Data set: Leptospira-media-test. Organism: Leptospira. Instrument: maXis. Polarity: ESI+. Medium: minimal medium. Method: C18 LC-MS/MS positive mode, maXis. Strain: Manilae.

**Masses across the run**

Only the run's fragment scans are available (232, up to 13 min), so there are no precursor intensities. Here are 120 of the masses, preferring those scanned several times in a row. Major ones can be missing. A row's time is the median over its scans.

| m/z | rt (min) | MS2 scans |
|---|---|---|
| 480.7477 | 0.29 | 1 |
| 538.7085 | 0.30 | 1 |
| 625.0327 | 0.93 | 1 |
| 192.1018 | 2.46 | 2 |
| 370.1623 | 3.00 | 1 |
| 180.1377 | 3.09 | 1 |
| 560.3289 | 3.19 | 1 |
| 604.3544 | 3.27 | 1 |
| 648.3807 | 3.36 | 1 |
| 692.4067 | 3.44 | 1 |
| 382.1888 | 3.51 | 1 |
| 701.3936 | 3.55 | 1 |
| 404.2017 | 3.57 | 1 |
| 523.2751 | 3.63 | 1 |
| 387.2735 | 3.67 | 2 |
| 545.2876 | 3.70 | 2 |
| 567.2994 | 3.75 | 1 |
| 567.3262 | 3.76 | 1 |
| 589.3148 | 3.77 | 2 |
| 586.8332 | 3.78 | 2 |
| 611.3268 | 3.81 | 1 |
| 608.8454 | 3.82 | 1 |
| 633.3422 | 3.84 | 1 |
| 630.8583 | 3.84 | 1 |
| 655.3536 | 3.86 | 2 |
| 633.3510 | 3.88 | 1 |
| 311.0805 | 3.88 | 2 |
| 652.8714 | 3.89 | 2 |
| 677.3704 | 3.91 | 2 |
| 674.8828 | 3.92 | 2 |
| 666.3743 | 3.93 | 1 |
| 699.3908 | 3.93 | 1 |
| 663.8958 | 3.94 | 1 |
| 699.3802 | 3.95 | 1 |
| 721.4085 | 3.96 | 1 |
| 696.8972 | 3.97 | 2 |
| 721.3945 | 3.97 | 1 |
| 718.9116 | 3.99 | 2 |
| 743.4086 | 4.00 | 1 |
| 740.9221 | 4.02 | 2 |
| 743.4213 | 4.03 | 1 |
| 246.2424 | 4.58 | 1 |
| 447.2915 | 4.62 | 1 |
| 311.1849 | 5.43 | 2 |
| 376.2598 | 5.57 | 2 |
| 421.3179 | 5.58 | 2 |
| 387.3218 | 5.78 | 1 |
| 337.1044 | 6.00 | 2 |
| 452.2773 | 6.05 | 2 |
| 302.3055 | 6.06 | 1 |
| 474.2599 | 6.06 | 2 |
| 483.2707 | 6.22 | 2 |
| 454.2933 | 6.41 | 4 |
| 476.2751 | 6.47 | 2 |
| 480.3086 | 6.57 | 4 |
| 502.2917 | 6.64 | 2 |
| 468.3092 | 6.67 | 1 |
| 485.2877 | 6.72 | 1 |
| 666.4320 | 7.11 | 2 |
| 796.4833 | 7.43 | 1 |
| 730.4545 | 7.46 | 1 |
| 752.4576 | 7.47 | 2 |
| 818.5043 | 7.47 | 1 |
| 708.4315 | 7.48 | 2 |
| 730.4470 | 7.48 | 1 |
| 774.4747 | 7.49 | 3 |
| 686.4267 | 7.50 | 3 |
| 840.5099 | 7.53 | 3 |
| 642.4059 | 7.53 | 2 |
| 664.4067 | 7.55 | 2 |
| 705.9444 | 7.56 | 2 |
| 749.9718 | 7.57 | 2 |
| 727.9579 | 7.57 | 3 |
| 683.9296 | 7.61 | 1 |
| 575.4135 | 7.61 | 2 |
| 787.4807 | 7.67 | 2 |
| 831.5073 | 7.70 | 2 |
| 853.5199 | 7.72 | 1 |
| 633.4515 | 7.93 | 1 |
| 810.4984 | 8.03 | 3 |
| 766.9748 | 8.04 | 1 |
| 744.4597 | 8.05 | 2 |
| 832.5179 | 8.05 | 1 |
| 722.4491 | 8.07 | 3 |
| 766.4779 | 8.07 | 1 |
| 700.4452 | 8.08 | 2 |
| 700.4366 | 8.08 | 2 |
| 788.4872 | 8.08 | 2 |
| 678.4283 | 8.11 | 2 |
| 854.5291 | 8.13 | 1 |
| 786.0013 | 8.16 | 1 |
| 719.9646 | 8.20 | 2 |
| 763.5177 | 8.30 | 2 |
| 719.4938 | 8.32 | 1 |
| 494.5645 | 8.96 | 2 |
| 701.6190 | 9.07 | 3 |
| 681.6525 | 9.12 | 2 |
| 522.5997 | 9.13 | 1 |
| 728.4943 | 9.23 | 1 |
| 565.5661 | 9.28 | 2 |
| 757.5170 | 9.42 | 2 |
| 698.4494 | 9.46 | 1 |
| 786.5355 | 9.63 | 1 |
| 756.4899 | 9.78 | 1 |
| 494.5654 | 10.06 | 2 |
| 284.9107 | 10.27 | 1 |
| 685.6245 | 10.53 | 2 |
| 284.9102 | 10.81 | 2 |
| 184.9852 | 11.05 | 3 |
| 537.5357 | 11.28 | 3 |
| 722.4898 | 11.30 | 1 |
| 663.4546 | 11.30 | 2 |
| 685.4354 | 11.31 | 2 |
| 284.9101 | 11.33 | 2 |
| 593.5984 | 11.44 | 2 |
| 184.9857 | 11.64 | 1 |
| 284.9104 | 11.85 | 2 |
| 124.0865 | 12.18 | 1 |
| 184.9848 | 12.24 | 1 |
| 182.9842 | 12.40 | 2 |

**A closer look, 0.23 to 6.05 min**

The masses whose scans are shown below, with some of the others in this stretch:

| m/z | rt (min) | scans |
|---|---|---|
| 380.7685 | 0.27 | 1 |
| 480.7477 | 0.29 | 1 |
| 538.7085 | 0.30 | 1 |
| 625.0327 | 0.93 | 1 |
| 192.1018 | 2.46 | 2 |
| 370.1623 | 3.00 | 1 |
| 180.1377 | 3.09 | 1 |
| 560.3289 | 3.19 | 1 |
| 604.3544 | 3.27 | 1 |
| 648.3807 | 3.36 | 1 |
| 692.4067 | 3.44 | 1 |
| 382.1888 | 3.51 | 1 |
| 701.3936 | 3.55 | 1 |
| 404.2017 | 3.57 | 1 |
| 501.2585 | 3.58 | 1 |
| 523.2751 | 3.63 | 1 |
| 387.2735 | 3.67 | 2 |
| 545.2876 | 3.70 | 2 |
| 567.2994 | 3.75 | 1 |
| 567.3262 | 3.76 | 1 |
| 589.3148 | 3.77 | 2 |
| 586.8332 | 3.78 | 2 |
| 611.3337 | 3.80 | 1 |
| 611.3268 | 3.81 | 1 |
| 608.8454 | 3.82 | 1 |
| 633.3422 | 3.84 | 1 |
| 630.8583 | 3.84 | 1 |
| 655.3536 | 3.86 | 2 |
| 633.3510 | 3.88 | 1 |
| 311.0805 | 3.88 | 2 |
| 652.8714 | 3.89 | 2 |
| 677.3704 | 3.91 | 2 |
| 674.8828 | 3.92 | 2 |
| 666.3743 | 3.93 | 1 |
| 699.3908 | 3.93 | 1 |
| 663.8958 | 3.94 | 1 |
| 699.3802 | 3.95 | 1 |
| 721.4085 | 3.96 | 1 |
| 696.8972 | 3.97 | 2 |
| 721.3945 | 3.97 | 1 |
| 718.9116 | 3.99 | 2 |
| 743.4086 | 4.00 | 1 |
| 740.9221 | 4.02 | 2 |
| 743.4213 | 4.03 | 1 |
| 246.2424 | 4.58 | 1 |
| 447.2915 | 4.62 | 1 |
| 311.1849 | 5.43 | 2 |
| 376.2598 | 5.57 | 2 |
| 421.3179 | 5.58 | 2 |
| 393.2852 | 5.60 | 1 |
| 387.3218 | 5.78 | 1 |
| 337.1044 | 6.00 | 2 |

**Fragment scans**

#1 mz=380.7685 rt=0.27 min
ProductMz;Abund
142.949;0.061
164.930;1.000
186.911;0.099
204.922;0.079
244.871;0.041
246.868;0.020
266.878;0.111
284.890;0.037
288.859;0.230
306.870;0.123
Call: Reads as inorganic or metal-containing ion. (p = 0.65)

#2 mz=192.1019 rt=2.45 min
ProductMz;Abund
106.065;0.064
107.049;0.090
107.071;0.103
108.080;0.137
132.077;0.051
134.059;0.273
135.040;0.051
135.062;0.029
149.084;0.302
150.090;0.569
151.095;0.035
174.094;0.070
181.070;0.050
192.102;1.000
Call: Best ion formula, uncertain: C11H14NO2+. The call may need more than this one scan. (p = 0.84).
Peaks: 106.065 C7H8N+ (loss of C4H6O2); 107.049 C7H7O+ (loss of C4H7NO); 149.084 C9H11NO+•; 150.090 C9H12NO+ (loss of C2H2O); 192.102 C11H14NO2+ precursor

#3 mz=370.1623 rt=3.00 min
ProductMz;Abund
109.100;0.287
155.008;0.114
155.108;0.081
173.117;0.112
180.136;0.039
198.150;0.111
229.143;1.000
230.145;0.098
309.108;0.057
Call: A weak lead: LPE 9:1;O, C14H28NO8P, [M+H]+. (p = 0.67).
Peaks: 173.117 C9H17O3+; 198.150 C11H20NO2+; 229.143 C12H21O4+; 309.108 C12H22O7P+ (loss of C2H7NO)

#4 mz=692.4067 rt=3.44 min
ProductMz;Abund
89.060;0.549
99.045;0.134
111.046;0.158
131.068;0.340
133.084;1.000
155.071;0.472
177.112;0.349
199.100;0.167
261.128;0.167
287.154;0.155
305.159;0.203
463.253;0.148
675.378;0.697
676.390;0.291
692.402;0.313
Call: Likely formula C30H58O16 ([M+NH4]+, ion C30H62NO16+). (p = 0.91).
Peaks: 89.060 C4H9O2+; 99.045 C5H7O2+; 155.071 C8H11O3+; 261.128 C19H17O+; 305.159 C14H25O7+; 675.378 C30H59O16+ (loss of NH3); 692.402 C30H62NO16+ precursor
Structure candidates for C30H58O16 [M+NH4]+, most likely first: O=C(O)CCCCC(=O)OCCOCCOCCOCCOCCOCCOCCOCCOCCOCCOCCOCCO 16%; O=C(CCCCC(=O)OCCOCCOCCOCCOCCOCCO)OCCOCCOCCOCCOCCOCCO (in silico) 7%; O=C(CCCCC(=O)OCCOCCOCCOCCOCCOCCOCCO)OCCOCCOCCOCCOCCO (in silico) 3%; not listed 74%

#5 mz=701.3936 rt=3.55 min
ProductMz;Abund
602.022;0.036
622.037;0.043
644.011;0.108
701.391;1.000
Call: Ion formula C30H62NaO16+; adduct and structure open. Another ion of the same compound would help confirm this.

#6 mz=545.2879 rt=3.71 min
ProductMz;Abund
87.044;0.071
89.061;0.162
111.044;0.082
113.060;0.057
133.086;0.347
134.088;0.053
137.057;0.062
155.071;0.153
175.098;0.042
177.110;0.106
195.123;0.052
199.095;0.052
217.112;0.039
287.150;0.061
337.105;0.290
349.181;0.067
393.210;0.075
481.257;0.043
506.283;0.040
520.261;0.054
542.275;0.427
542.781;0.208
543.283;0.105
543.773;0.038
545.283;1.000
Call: By mass alone: 113.060 C6H9O2+, 87.044 C4H7O2+.

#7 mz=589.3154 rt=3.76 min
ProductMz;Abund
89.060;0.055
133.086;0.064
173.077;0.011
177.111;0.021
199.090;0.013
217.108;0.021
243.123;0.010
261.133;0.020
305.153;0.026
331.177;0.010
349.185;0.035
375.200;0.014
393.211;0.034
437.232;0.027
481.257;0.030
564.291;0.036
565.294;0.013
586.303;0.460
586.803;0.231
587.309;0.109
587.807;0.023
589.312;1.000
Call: By mass alone: 133.086 C6H13O3+, 89.060 C4H9O2+.

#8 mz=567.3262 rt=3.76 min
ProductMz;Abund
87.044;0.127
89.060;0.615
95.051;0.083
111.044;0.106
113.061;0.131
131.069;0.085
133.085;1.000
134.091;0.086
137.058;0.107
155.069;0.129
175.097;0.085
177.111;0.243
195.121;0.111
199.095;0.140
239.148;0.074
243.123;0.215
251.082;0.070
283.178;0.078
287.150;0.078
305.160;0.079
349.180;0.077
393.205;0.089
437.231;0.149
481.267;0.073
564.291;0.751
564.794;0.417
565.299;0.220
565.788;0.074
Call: By mass alone: 89.060 C4H9O2+, 87.044 C4H7O2+. Commonly read as 89.060 (polyethylene glycol unit), though other structures fit.

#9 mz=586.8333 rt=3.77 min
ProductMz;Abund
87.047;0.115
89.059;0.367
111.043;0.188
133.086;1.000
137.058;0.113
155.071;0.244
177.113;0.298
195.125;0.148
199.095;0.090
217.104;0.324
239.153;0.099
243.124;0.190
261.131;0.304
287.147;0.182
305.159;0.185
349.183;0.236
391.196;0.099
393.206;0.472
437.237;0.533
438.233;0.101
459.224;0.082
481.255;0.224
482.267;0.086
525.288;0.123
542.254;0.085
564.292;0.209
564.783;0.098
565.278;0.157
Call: By mass alone: 155.071 C8H11O3+, 89.059 C4H9O2+. Commonly read as 89.059 (polyethylene glycol unit), though other structures fit.

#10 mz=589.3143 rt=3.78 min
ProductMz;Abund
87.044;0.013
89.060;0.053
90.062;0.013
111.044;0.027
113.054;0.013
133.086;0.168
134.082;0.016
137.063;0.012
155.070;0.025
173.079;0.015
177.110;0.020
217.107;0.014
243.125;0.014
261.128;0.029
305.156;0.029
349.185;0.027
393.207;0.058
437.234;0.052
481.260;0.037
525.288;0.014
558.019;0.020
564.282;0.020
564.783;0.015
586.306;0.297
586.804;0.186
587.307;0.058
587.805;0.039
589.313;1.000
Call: By mass alone: 134.082 C5H12NO3+, 133.086 C6H13O3+, 89.060 C4H9O2+. Commonly read as 133.086 (polyethylene glycol unit), 89.060 (polyethylene glycol unit), though other structures fit.

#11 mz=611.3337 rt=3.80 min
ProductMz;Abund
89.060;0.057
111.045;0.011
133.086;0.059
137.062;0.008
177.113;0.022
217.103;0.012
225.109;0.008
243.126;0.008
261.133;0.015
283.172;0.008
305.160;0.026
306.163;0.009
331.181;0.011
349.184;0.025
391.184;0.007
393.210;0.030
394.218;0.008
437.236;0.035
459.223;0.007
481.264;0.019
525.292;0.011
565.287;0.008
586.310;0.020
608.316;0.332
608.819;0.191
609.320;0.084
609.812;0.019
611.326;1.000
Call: By mass alone: 133.086 C6H13O3+, 89.060 C4H9O2+. Commonly read as 133.086 (polyethylene glycol unit), 89.060 (polyethylene glycol unit), though other structures fit.

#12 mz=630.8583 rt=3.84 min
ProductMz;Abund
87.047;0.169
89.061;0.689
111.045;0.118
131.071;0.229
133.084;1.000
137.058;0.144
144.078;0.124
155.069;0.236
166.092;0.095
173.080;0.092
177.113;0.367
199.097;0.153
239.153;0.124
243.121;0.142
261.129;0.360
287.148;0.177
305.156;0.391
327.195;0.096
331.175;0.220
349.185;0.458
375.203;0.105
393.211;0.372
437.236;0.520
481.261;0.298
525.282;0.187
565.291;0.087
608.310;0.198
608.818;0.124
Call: By mass alone: 131.071 C6H11O3+, 89.061 C4H9O2+. Commonly read as 89.061 (polyethylene glycol unit), though other structures fit.

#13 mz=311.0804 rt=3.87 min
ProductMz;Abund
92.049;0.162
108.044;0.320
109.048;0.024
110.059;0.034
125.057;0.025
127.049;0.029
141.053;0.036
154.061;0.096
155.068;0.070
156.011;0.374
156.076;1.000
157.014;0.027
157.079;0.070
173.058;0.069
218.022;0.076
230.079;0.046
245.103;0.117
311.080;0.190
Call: Likely Sulfadimethoxine, COc1cc(NS(=O)(=O)c2ccc(N)cc2)nc(OC)n1 (C12H14N4O4S, [M+H]+). (p = 0.79). Likely class: Benzene and substituted derivatives.
Peaks: 92.049 C6H6N+; 108.044 C6H6NO+; 154.061 C6H8N3O2+; 156.011 C6H6NO2S+; 156.076 C6H10N3O2+; 218.022 C6H8N3O4S+ (loss of C6H7N); 245.103 C12H13N4O2+ (loss of H2O2S); 311.080 C12H15N4O4S+ precursor
Structure candidates for C12H14N4O4S [M+H]+, most likely first: Sulfadimethoxine, COc1cc(NS(=O)(=O)c2ccc(N)cc2)nc(OC)n1 79%; sulphamoprine, COc1cc(OC)nc(NS(=O)(=O)c2ccc(N)cc2)n1 9%; Sulfadoxine, COc1ncnc(NS(=O)(=O)c2ccc(N)cc2)c1OC 5%; not listed 7%

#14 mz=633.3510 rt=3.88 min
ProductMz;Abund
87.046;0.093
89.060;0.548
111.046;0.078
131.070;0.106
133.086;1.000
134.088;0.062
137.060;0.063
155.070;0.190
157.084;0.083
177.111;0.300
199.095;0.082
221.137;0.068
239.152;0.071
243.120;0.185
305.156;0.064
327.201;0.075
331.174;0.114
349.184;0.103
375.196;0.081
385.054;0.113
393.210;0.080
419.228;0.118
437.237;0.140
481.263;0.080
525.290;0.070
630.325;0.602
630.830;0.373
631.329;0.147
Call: By mass alone: 131.070 C6H11O3+, 89.060 C4H9O2+. Commonly read as 89.060 (polyethylene glycol unit), though other structures fit.

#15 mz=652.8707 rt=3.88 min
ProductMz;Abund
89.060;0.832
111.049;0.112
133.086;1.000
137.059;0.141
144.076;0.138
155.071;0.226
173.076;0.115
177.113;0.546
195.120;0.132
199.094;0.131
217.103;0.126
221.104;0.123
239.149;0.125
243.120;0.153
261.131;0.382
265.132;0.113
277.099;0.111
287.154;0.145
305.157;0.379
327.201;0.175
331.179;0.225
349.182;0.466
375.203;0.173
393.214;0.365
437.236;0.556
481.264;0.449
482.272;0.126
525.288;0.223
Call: By mass alone: 155.071 C8H11O3+, 144.076 C5H10N3O2+, 89.060 C4H9O2+. Commonly read as 89.060 (polyethylene glycol unit), though other structures fit.

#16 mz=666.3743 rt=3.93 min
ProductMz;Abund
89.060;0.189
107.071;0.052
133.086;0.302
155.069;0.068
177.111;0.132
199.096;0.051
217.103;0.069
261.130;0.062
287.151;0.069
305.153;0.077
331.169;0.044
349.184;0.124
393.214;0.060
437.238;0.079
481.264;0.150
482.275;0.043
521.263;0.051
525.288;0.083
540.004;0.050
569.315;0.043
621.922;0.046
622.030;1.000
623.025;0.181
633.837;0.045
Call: By mass alone: 133.086 C6H13O3+, 107.071 C4H11O3+, 89.060 C4H9O2+. Commonly read as 133.086 (polyethylene glycol unit), 89.060 (polyethylene glycol unit), though other structures fit.

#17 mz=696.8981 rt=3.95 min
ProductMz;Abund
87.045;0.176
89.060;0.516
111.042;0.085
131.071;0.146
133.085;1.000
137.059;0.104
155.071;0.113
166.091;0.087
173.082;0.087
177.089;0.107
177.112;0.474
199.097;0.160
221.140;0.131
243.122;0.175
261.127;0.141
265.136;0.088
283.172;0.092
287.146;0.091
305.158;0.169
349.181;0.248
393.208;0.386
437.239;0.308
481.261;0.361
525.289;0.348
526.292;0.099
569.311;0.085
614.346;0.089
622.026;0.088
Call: By mass alone: 89.060 C4H9O2+, 87.045 C4H7O2+. Commonly read as 89.060 (polyethylene glycol unit), though other structures fit.

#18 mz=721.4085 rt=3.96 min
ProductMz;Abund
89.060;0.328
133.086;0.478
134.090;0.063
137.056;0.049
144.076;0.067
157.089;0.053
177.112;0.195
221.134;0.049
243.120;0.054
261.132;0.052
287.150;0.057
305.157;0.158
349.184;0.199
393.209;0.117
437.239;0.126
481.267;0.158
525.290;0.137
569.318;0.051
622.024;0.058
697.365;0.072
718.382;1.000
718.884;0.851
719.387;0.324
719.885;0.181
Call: By mass alone: 144.076 C5H10N3O2+, 133.086 C6H13O3+, 89.060 C4H9O2+. Commonly read as 133.086 (polyethylene glycol unit), 89.060 (polyethylene glycol unit), though other structures fit.

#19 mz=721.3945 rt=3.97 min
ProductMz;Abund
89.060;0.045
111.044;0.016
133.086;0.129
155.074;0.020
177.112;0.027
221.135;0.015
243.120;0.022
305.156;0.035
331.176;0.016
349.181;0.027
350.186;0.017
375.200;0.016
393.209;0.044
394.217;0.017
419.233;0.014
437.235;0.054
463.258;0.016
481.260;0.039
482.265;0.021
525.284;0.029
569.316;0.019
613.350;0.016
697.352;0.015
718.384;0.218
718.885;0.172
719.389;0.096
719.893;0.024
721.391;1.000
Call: By mass alone: 133.086 C6H13O3+, 111.044 C6H7O2+, 89.060 C4H9O2+. Commonly read as 133.086 (polyethylene glycol unit), 89.060 (polyethylene glycol unit), though other structures fit.

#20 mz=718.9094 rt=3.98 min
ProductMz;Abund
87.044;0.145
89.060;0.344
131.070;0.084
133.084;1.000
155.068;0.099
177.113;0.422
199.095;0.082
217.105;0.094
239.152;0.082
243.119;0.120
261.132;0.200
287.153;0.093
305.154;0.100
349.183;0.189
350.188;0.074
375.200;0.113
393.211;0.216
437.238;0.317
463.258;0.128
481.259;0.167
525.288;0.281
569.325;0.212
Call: By mass alone: 89.060 C4H9O2+, 87.044 C4H7O2+. Commonly read as 89.060 (polyethylene glycol unit), though other structures fit.

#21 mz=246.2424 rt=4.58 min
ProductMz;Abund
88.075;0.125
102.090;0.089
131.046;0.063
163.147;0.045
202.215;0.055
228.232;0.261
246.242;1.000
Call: Ion formula C14H32NO2+; adduct and structure open. This scan alone may not settle the call. (p = 0.95).
Peaks: 228.232 C14H30NO+ (loss of H2O); 246.242 C14H32NO2+ precursor

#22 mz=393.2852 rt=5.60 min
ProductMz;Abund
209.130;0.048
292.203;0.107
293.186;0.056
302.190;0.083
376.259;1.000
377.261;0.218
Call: [M+NH4]+ of C21H33N3O3; best candidate, uncertain: CC(C)(C)C(=O)Nc1cc(NC(=O)C(C)(C)C)cc(NC(=O)C(C)(C)C)c1. (p = 0.67).
Peaks: 292.203 C16H26N3O2+; 293.186 C16H25N2O3+; 376.259 C21H34N3O3+ (loss of NH3)
Structure candidates for C21H33N3O3 [M+NH4]+, most likely first: CC(C)(C)C(=O)Nc1cc(NC(=O)C(C)(C)C)cc(NC(=O)C(C)(C)C)c1 67%; N-[3,5-bis(2-methylbutanoylamino)phenyl]-2-methylbutanamide, CCC(C)C(=O)Nc1cc(NC(=O)C(C)CC)cc(NC(=O)C(C)CC)c1 5%; not listed 28%

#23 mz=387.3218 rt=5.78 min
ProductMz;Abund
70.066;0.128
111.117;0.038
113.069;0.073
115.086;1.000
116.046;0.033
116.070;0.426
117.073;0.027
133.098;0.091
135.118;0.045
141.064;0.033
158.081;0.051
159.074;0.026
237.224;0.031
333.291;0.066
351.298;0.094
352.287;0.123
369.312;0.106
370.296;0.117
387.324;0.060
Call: Tentatively 3-hydroxyhexadecanoyl ornithine, CCCCCCCCCCCCCC(O)CC(=O)NC(CCCN)C(=O)O or a related isomer (C21H42N2O4, [M+H]+). (p = 0.55). Likely class: Carboxylic acids and derivatives.
Peaks: 115.086 C5H11N2O+; 116.070 C5H10NO2+; 133.098 C5H13N2O2+; 158.081 C7H12NO3+; 333.291 C21H37N2O+ (loss of 3 H2O); 352.287 C21H38NO3+ (loss of H2O + NH3); 369.312 C21H41N2O3+ (loss of H2O); 370.296 C21H40NO4+ (loss of NH3); 387.324 C21H43N2O4+ precursor

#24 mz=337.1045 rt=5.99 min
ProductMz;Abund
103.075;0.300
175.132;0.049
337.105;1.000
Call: Likely Diethylene glycol dibenzoate, O=C(OCCOCCOC(=O)c1ccccc1)c1ccccc1 (C18H18O5, [M+Na]+). This scan alone may not settle the call. (p = 0.72).
Peaks: 103.075 C5H11O2+; 337.105 C18H18NaO5+ precursor
Structure candidates for C18H18O5 [M+Na]+, most likely first: Diethylene glycol dibenzoate, O=C(OCCOCCOC(=O)c1ccccc1)c1ccccc1 72%; not listed 28%

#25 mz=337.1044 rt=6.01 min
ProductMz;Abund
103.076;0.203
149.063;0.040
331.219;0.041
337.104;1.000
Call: Likely Diethylene glycol dibenzoate, O=C(OCCOCCOC(=O)c1ccccc1)c1ccccc1 (C18H18O5, [M+Na]+). This scan alone may not settle the call. (p = 0.72).
Peaks: 103.076 C5H11O2+; 337.104 C18H18NaO5+ precursor
Structure candidates for C18H18O5 [M+Na]+, most likely first: Diethylene glycol dibenzoate, O=C(OCCOCCOC(=O)c1ccccc1)c1ccccc1 72%; not listed 28%

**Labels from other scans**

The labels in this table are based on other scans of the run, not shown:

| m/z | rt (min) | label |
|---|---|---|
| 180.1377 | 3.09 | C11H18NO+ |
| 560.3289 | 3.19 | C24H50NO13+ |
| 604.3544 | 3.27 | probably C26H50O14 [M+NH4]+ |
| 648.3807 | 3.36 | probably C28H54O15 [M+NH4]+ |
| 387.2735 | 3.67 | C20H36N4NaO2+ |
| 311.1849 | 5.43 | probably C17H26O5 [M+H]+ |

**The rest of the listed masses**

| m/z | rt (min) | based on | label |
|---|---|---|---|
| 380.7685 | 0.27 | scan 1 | probably an inorganic or metal-containing ion |
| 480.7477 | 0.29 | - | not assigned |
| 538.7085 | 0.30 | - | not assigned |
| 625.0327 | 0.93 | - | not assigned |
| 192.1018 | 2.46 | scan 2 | tentatively C11H14NO2+ |
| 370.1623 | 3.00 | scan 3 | tentatively LPE 9:1;O, C14H28NO8P [M+H]+ |
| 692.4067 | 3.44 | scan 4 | probably C30H58O16 [M+NH4]+ |
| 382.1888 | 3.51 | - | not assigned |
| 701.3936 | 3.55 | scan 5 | probably C30H62NaO16+ |
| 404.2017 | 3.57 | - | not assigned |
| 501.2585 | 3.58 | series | probably an ethoxylated polymer, one of a series with steps of C2H4O |
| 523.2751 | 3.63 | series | probably an ethoxylated polymer, one of a series with steps of C2H4O |
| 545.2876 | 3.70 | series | probably an ethoxylated polymer, one of a series with steps of C2H4O |
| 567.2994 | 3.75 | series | probably an ethoxylated polymer, one of a series with steps of C2H4O |
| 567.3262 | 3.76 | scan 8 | not assigned |
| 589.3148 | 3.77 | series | probably an ethoxylated polymer, one of a series with steps of C2H4O |
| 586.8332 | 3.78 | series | probably an ethoxylated polymer, one of a series with steps of C2H4O |
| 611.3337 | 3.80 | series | probably an ethoxylated polymer, one of a series with steps of C2H4O |
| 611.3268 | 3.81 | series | probably an ethoxylated polymer, one of a series with steps of C2H4O |
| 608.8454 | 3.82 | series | probably an ethoxylated polymer, one of a series with steps of C2H4O |
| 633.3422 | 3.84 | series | probably an ethoxylated polymer, one of a series with steps of C2H4O |
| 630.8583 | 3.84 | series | probably an ethoxylated polymer, one of a series with steps of C2H4O |
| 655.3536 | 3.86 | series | probably an ethoxylated polymer, one of a series with steps of C2H4O |
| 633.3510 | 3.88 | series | probably an ethoxylated polymer, one of a series with steps of C2H4O |
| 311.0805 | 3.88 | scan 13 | likely Sulfadimethoxine, C12H14N4O4S [M+H]+, often an added standard |
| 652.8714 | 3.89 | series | probably an ethoxylated polymer, one of a series with steps of C2H4O |
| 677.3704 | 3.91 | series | probably an ethoxylated polymer, one of a series with steps of C2H4O |
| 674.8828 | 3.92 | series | probably an ethoxylated polymer, one of a series with steps of C2H4O |
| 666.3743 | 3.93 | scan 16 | not assigned |
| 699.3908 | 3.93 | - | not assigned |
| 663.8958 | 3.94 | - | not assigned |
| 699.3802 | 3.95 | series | probably an ethoxylated polymer, one of a series with steps of C2H4O |
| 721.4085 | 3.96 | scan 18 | not assigned |
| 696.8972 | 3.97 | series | probably an ethoxylated polymer, one of a series with steps of C2H4O |
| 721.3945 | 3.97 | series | probably an ethoxylated polymer, one of a series with steps of C2H4O |
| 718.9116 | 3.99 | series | probably an ethoxylated polymer, one of a series with steps of C2H4O |
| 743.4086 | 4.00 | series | probably an ethoxylated polymer, one of a series with steps of C2H4O |
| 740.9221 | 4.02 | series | probably an ethoxylated polymer, one of a series with steps of C2H4O |
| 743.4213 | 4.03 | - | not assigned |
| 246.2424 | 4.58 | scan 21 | probably C14H32NO2+ |
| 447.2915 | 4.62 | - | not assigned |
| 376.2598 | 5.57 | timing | probably [M+H]+ of the molecule that gives 393.2852 (C21H33N3O3), usually a lab contaminant |
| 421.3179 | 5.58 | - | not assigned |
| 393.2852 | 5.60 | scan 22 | tentatively CC(C)(C)C(=O)Nc1cc(NC(=O)C(C)(C)C)cc(NC(=O)C(C)(C)C)c1, C21H33N3O3 [M+NH4]+, usually a lab contaminant |
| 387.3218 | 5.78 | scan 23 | tentatively 3-hydroxyhexadecanoyl ornithine or an isomer, C21H42N2O4 [M+H]+ |
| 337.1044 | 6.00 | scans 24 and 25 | likely Diethylene glycol dibenzoate, C18H18O5 [M+Na]+, usually a lab contaminant |

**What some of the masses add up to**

- At 5.60 min, 2 masses probably come from one molecule, tentatively CC(C)(C)C(=O)Nc1cc(NC(=O)C(C)(C)C)cc(NC(=O)C(C)(C)C)c1 (C21H33N3O3), usually a lab contaminant: 393.2852 [M+NH4]+ and 376.2598 [M+H]+.